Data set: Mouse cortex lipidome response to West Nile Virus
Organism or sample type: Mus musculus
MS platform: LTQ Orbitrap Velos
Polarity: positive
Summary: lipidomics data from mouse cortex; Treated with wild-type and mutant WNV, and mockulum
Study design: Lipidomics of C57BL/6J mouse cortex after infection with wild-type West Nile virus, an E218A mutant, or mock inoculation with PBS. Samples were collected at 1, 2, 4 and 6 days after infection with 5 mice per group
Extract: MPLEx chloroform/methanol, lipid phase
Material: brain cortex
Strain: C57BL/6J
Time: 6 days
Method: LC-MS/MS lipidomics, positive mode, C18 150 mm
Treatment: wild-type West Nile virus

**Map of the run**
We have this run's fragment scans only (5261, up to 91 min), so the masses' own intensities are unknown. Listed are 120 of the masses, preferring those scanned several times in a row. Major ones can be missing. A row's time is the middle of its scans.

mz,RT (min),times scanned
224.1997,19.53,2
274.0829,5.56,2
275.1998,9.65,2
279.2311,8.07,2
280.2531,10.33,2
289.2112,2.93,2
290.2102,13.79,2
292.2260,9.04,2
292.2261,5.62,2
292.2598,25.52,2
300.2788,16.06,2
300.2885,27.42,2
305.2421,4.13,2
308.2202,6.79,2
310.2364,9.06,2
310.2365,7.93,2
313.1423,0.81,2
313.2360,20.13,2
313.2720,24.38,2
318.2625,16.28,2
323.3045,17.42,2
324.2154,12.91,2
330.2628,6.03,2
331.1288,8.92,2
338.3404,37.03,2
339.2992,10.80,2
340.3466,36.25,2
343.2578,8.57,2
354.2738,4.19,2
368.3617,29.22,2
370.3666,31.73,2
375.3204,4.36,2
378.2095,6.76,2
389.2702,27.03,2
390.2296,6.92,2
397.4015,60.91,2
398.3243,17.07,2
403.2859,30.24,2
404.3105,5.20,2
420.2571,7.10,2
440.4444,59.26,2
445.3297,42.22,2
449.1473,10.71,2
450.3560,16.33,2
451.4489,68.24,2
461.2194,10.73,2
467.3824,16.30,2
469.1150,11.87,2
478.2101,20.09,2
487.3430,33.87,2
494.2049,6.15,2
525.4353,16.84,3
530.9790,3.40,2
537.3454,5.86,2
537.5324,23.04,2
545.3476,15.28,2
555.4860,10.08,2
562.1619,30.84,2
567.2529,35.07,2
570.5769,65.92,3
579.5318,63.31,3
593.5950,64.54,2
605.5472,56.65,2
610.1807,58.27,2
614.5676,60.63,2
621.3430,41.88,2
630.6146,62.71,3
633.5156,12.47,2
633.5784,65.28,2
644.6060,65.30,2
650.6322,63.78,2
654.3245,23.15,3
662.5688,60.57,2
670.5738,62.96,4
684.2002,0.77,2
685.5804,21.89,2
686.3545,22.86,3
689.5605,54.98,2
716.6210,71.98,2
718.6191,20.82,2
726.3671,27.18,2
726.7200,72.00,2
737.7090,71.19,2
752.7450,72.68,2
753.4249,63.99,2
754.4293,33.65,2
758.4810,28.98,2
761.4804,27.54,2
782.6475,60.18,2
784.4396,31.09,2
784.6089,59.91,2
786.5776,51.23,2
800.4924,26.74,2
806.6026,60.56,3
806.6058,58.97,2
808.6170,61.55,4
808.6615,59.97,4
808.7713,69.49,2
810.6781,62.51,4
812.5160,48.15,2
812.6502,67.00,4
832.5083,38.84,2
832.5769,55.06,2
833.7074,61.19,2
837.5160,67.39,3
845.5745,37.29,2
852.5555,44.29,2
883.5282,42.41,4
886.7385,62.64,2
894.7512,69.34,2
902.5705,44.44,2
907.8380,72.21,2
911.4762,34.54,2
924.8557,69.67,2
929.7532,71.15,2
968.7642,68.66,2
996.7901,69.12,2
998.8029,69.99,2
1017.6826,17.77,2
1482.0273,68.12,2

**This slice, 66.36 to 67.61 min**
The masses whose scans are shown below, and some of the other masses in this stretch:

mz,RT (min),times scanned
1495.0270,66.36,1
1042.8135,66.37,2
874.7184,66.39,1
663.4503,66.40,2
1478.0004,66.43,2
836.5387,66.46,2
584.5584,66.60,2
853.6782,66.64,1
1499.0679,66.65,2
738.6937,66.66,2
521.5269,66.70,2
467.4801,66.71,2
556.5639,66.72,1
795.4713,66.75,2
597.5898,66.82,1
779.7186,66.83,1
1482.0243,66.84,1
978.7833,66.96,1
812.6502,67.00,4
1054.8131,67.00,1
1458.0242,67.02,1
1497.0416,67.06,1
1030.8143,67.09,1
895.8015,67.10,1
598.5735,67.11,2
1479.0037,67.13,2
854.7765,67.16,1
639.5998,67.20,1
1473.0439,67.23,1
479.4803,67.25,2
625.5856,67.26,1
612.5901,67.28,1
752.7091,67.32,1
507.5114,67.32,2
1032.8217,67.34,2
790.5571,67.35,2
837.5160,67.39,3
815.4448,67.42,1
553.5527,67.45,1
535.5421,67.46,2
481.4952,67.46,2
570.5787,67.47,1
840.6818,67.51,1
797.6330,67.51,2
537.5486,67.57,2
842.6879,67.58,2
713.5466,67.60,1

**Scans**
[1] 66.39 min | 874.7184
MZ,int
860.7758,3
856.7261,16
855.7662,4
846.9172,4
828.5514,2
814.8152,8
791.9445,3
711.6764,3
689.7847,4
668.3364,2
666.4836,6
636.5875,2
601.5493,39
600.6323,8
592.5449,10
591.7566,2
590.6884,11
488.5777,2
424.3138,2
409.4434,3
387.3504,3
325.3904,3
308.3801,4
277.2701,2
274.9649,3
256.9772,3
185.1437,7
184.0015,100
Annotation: Ion formula probably C50H99NO8P+. The selected precursor is its M+2 isotope peak.

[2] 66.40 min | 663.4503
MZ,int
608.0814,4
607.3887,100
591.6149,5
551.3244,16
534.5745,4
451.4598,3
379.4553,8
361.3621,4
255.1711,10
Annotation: Likely formula C42H63O4P ([M+H]+, ion C42H64O4P+). Estimated probability 0.87.
Possible structures for C42H63O4P [M+H]+ (probability): Tris(2,4-di-tert-butylphenyl)phosphate, CC(C)(C)c1ccc(OP(=O)(Oc2ccc(C(C)(C)C)cc2C(C)(C)C)Oc2ccc(C(C)(C)C)cc2C(C)(C)C)c(C(C)(C)C)c1, p=0.30 | tris[3,5-di(butan-2-yl)phenyl] phosphate, CCC(C)c1cc(OP(=O)(Oc2cc(C(C)CC)cc(C(C)CC)c2)Oc2cc(C(C)CC)cc(C(C)CC)c2)cc(C(C)CC)c1, p=0.04 | CC(C)(C)c1cc(OP(=O)(Oc2ccc(C(C)(C)C)cc2C(C)(C)C)Oc2ccc(C(C)(C)C)cc2C(C)(C)C)cc(C(C)(C)C)c1, p=0.04 | something else, p=0.62
Peaks: 607.3887 C38H56O4P+ | 255.1711 C11H28O4P+

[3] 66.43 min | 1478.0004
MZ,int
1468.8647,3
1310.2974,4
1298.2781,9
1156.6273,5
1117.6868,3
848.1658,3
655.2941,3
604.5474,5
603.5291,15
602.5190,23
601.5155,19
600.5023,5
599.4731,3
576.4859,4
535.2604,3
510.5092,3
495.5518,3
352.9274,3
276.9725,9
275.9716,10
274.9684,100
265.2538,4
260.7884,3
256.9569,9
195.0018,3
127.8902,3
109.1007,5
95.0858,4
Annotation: Tentatively the lipid CL 72:5 (C81H148O17P2, [M+Na]+). A better scan would help confirm this. Estimated probability 0.54.
Peaks: 274.9684 C3H10NaO9P2+ | 256.9569 C3H8NaO8P2+ | 109.1007 C8H13+ | 95.0858 C7H11+

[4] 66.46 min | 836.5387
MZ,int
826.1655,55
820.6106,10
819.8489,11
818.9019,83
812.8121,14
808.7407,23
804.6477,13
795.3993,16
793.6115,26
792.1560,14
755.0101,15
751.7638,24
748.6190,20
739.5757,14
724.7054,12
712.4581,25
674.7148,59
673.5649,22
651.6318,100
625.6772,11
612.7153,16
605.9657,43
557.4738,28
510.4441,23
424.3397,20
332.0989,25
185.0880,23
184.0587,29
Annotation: Composition C46H79NO10P+; not identified further. A better scan would help confirm this.

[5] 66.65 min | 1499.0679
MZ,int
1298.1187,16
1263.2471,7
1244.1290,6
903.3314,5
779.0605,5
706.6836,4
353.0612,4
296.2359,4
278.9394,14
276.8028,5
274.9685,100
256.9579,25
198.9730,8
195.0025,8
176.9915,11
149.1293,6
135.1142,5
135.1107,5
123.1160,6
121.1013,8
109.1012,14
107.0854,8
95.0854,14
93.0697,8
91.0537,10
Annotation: Ion formula probably C83H154NO17P2+. A better scan would help confirm this. Estimated probability 0.72.
Peaks: 353.0612 C12H18O10P+ | 296.2359 C21H30N+ | 123.1160 C9H15+ | 121.1013 C9H13+ | 109.1012 C8H13+ | 107.0854 C8H11+ | 95.0854 C7H11+ | 93.0697 C7H9+ | 91.0537 C7H7+

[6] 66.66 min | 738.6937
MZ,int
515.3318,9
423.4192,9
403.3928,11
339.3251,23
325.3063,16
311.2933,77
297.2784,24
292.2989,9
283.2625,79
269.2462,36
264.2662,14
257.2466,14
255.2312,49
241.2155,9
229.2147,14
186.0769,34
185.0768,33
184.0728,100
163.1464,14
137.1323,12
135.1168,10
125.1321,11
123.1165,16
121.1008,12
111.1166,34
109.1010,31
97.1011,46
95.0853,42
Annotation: Low-mass fragments fit 137.1323 C10H17+, 135.1168 C10H15+, 125.1321 C9H17+, 123.1165 C9H15+, 121.1008 C9H13+, 111.1166 C8H15+, 109.1010 C8H13+, 97.1011 C7H13+, 95.0853 C7H11+.

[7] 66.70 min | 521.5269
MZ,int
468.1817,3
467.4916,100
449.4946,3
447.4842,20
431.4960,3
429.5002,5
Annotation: Likely inorganic or metal-containing ion. A better scan would help confirm this. Estimated probability 0.78.

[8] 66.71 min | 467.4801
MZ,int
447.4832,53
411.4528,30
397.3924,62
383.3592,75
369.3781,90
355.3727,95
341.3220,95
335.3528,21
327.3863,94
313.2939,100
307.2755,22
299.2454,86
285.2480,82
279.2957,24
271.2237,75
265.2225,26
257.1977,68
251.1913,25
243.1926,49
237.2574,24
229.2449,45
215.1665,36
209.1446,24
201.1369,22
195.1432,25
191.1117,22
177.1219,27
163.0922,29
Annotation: Ion formula probably C31H63O2+. A better scan would help confirm this. Much of the strong signal is not assigned to this ion.

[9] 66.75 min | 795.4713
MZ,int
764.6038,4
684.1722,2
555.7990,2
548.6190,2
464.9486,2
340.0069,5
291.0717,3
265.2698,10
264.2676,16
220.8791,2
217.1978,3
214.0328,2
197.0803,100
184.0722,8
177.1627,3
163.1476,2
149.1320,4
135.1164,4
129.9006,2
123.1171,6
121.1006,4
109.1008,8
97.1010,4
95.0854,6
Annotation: Low-mass fragments fit 123.1171 C9H15+, 109.1008 C8H13+, 95.0854 C7H11+.

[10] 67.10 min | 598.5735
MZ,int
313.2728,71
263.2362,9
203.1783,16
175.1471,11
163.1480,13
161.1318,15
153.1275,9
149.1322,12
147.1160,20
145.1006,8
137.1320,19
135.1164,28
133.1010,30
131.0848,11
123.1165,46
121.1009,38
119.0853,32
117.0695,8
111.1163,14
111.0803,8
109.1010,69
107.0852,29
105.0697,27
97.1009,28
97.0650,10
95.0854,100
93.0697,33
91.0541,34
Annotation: Ion formula probably C37H76NO4+.
Peaks: 313.2728 C19H37O3+ | 263.2362 C18H31O+ | 203.1783 C15H23+ | 175.1471 C13H19+ | 163.1480 C12H19+ | 161.1318 C12H17+ | 153.1275 C10H17O+ | 149.1322 C11H17+ | 147.1160 C11H15+ | 145.1006 C11H13+ | 137.1320 C10H17+ | 135.1164 C10H15+ | 133.1010 C10H13+ | 131.0848 C10H11+ | 123.1165 C9H15+ | 121.1009 C9H13+ | 119.0853 C9H11+ | 117.0695 C9H9+ | 111.1163 C8H15+ | 111.0803 C7H11O+ | 109.1010 C8H13+ | 107.0852 C8H11+ | 105.0697 C8H9+ | 97.1009 C7H13+ | 97.0650 C6H9O+ | 95.0854 C7H11+ | 93.0697 C7H9+ | 91.0541 C7H7+

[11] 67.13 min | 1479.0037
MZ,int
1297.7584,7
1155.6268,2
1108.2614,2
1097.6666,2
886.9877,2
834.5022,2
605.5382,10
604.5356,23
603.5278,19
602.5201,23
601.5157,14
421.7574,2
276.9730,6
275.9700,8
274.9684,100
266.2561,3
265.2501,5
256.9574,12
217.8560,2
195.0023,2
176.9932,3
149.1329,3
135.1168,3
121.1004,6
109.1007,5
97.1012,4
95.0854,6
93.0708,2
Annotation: Low-mass fragments fit 121.1004 C9H13+, 109.1007 C8H13+, 95.0854 C7H11+.

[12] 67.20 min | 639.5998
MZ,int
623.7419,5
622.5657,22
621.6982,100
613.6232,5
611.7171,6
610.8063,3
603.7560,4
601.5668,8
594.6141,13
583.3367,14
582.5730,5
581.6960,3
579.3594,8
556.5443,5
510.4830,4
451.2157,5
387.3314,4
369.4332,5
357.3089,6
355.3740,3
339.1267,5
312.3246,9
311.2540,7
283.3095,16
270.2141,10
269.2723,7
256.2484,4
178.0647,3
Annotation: Ion formula probably C39H79N2O4+. This ion alone may not settle the call.

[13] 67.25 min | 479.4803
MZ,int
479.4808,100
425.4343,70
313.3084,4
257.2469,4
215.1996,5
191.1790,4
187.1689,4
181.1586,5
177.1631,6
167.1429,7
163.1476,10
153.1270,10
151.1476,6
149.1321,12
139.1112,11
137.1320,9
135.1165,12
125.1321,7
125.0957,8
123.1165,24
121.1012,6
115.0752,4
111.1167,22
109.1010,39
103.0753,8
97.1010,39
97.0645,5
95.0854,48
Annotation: Ion formula probably C32H63O2+. Estimated probability 0.58.
Peaks: 479.4808 C32H63O2+ (precursor) | 425.4343 C28H57O2+ | 313.3084 C20H41O2+ | 257.2469 C16H33O2+ | 215.1996 C13H27O2+ | 191.1790 C14H23+ | 187.1689 C11H23O2+ | 181.1586 C12H21O+ | 177.1631 C13H21+ | 167.1429 C11H19O+ | 163.1476 C12H19+ | 153.1270 C10H17O+ | 151.1476 C11H19+ | 149.1321 C11H17+ | 139.1112 C9H15O+ | 137.1320 C10H17+ | 135.1165 C10H15+ | 125.1321 C9H17+ | 125.0957 C8H13O+ | 123.1165 C9H15+ | 121.1012 C9H13+ | 115.0752 C6H11O2+ | 111.1167 C8H15+ | 109.1010 C8H13+ | 103.0753 C5H11O2+ | 97.1010 C7H13+ | 97.0645 C6H9O+ | 95.0854 C7H11+

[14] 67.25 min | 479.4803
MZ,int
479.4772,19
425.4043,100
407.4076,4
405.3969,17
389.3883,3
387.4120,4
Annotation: Ion formula probably C32H63O2+. A better scan would help confirm this. Much of the strong signal is not assigned to this ion.

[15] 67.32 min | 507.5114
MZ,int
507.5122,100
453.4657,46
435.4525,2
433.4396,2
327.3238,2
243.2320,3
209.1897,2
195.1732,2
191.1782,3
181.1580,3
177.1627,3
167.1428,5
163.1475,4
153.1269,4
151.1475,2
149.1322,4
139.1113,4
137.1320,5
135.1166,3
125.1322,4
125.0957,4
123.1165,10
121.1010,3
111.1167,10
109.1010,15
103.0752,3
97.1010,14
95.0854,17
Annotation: Ion formula probably C34H67O2+. Estimated probability 0.52.
Peaks: 507.5122 C34H67O2+ (precursor) | 453.4657 C30H61O2+ | 433.4396 C30H57O+ | 327.3238 C21H43O2+ | 243.2320 C15H31O2+ | 209.1897 C14H25O+ | 195.1732 C13H23O+ | 191.1782 C14H23+ | 181.1580 C12H21O+ | 177.1627 C13H21+ | 167.1428 C11H19O+ | 163.1475 C12H19+ | 153.1269 C10H17O+ | 151.1475 C11H19+ | 149.1322 C11H17+ | 139.1113 C9H15O+ | 137.1320 C10H17+ | 135.1166 C10H15+ | 125.1322 C9H17+ | 125.0957 C8H13O+ | 123.1165 C9H15+ | 121.1010 C9H13+ | 111.1167 C8H15+ | 109.1010 C8H13+ | 103.0752 C5H11O2+ | 97.1010 C7H13+ | 95.0854 C7H11+

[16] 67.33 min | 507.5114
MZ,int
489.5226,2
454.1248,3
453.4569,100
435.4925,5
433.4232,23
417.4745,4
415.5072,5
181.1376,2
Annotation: Ion formula probably C34H67O2+. A better scan would help confirm this. Much of the strong signal is not assigned to this ion.

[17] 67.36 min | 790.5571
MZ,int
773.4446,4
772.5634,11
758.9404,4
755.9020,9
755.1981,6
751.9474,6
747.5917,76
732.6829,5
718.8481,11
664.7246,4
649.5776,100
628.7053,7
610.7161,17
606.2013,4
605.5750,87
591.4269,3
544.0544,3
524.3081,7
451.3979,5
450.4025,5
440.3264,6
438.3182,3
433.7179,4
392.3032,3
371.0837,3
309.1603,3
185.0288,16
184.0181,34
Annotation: Ion formula probably C42H81NO10P+. Estimated probability 0.56. Likely class: Glycerophospholipids.
Peaks: 649.5776 C41H77O5+ | 440.3264 C25H47NO3P+

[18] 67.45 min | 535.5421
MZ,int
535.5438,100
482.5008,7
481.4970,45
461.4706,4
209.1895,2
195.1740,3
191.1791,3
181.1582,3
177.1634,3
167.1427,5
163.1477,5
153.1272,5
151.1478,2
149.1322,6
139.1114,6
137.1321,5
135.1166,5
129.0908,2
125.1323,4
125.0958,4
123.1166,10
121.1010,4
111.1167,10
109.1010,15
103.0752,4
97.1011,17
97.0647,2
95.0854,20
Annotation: Likely inorganic or metal-containing ion. A better scan would help confirm this. Estimated probability 0.78.

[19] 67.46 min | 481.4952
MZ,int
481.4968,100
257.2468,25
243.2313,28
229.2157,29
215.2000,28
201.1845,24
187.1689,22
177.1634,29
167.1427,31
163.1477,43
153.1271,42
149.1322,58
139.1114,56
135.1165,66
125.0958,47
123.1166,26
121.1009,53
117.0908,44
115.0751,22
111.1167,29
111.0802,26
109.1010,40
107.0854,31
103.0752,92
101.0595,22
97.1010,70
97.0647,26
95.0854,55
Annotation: Tentatively Methyl hentriacontanoate, CCCCCCCCCCCCCCCCCCCCCCCCCCCCCCC(=O)OC or a related isomer (C32H64O2, [M+H]+). Estimated probability 0.51.
Possible structures for C32H64O2 [M+H]+ (probability): Methyl hentriacontanoate, CCCCCCCCCCCCCCCCCCCCCCCCCCCCCCC(=O)OC, p=0.21 | ethyl triacontanoate, CCCCCCCCCCCCCCCCCCCCCCCCCCCCCC(=O)OCC, p=0.05 | hexyl hexacosanoate, CCCCCCCCCCCCCCCCCCCCCCCCCC(=O)OCCCCCC, p=0.04 | something else, p=0.70
Peaks: 481.4968 C32H65O2+ (precursor) | 257.2468 C16H33O2+ | 243.2313 C15H31O2+ | 229.2157 C14H29O2+ | 215.2000 C13H27O2+ | 201.1845 C12H25O2+ | 187.1689 C11H23O2+ | 177.1634 C13H21+ | 167.1427 C11H19O+ | 163.1477 C12H19+ | 153.1271 C10H17O+ | 149.1322 C11H17+ | 139.1114 C9H15O+ | 135.1165 C10H15+ | 125.0958 C8H13O+ | 123.1166 C9H15+ | 121.1009 C9H13+ | 117.0908 C6H13O2+ | 115.0751 C6H11O2+ | 111.1167 C8H15+ | 111.0802 C7H11O+ | 109.1010 C8H13+ | 107.0854 C8H11+ | 103.0752 C5H11O2+ | 101.0595 C5H9O2+ | 97.1010 C7H13+ | 97.0647 C6H9O+ | 95.0854 C7H11+

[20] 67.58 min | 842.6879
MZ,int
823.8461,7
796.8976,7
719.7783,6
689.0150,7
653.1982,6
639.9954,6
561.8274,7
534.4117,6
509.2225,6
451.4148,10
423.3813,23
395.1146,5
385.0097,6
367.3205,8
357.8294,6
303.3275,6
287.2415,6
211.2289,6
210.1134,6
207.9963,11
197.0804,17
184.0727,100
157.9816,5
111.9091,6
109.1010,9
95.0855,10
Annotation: Tentatively the lipid PE 44:1 (C49H96NO8P, [M+H-H2O]+). The selected precursor is its M+2 isotope peak. Estimated probability 0.52.

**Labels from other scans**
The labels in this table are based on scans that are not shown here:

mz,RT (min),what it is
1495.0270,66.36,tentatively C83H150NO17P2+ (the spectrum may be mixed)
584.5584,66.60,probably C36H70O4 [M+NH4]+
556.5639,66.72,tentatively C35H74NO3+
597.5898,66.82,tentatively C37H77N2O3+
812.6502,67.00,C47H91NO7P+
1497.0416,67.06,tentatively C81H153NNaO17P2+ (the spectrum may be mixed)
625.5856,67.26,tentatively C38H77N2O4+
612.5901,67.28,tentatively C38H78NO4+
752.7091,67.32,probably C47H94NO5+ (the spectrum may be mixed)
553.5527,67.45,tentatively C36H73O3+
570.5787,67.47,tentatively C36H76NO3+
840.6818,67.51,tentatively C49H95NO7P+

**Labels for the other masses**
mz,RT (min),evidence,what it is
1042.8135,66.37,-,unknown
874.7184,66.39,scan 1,perhaps an isotope peak of C50H99NO8P+
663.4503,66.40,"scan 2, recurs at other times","probably C42H63O4P [M+H]+ (perhaps background, or a peak's tail)"
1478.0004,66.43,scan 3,"tentatively CL 72:5, C81H148O17P2 [M+Na]+"
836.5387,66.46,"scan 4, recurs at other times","probably C46H79NO10P+ (perhaps background, or a peak's tail)"
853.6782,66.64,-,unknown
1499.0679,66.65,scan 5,tentatively C83H154NO17P2+
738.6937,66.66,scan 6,unknown
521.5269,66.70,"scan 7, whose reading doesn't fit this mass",unknown
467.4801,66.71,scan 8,tentatively C31H63O2+ (the spectrum may be mixed)
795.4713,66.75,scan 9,unknown
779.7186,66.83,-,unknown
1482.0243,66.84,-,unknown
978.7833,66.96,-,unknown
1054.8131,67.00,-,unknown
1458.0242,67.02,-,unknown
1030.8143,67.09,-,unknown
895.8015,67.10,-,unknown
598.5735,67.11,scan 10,tentatively C37H76NO4+
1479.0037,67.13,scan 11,unknown
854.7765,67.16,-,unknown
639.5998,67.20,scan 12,tentatively C39H79N2O4+
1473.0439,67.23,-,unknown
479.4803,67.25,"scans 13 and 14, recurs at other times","tentatively C32H63O2+ (perhaps background, or a peak's tail)"
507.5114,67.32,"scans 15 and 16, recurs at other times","tentatively C34H67O2+ (perhaps background, or a peak's tail)"
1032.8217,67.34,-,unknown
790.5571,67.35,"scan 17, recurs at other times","tentatively C42H81NO10P+ (perhaps background, or a peak's tail)"
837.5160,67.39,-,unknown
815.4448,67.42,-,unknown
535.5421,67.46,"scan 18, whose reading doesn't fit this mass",unknown
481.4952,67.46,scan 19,"tentatively Methyl hentriacontanoate or an isomer, C32H64O2 [M+H]+"
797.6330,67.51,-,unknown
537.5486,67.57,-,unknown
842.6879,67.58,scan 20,perhaps an isotope peak of C49H95NO7P+
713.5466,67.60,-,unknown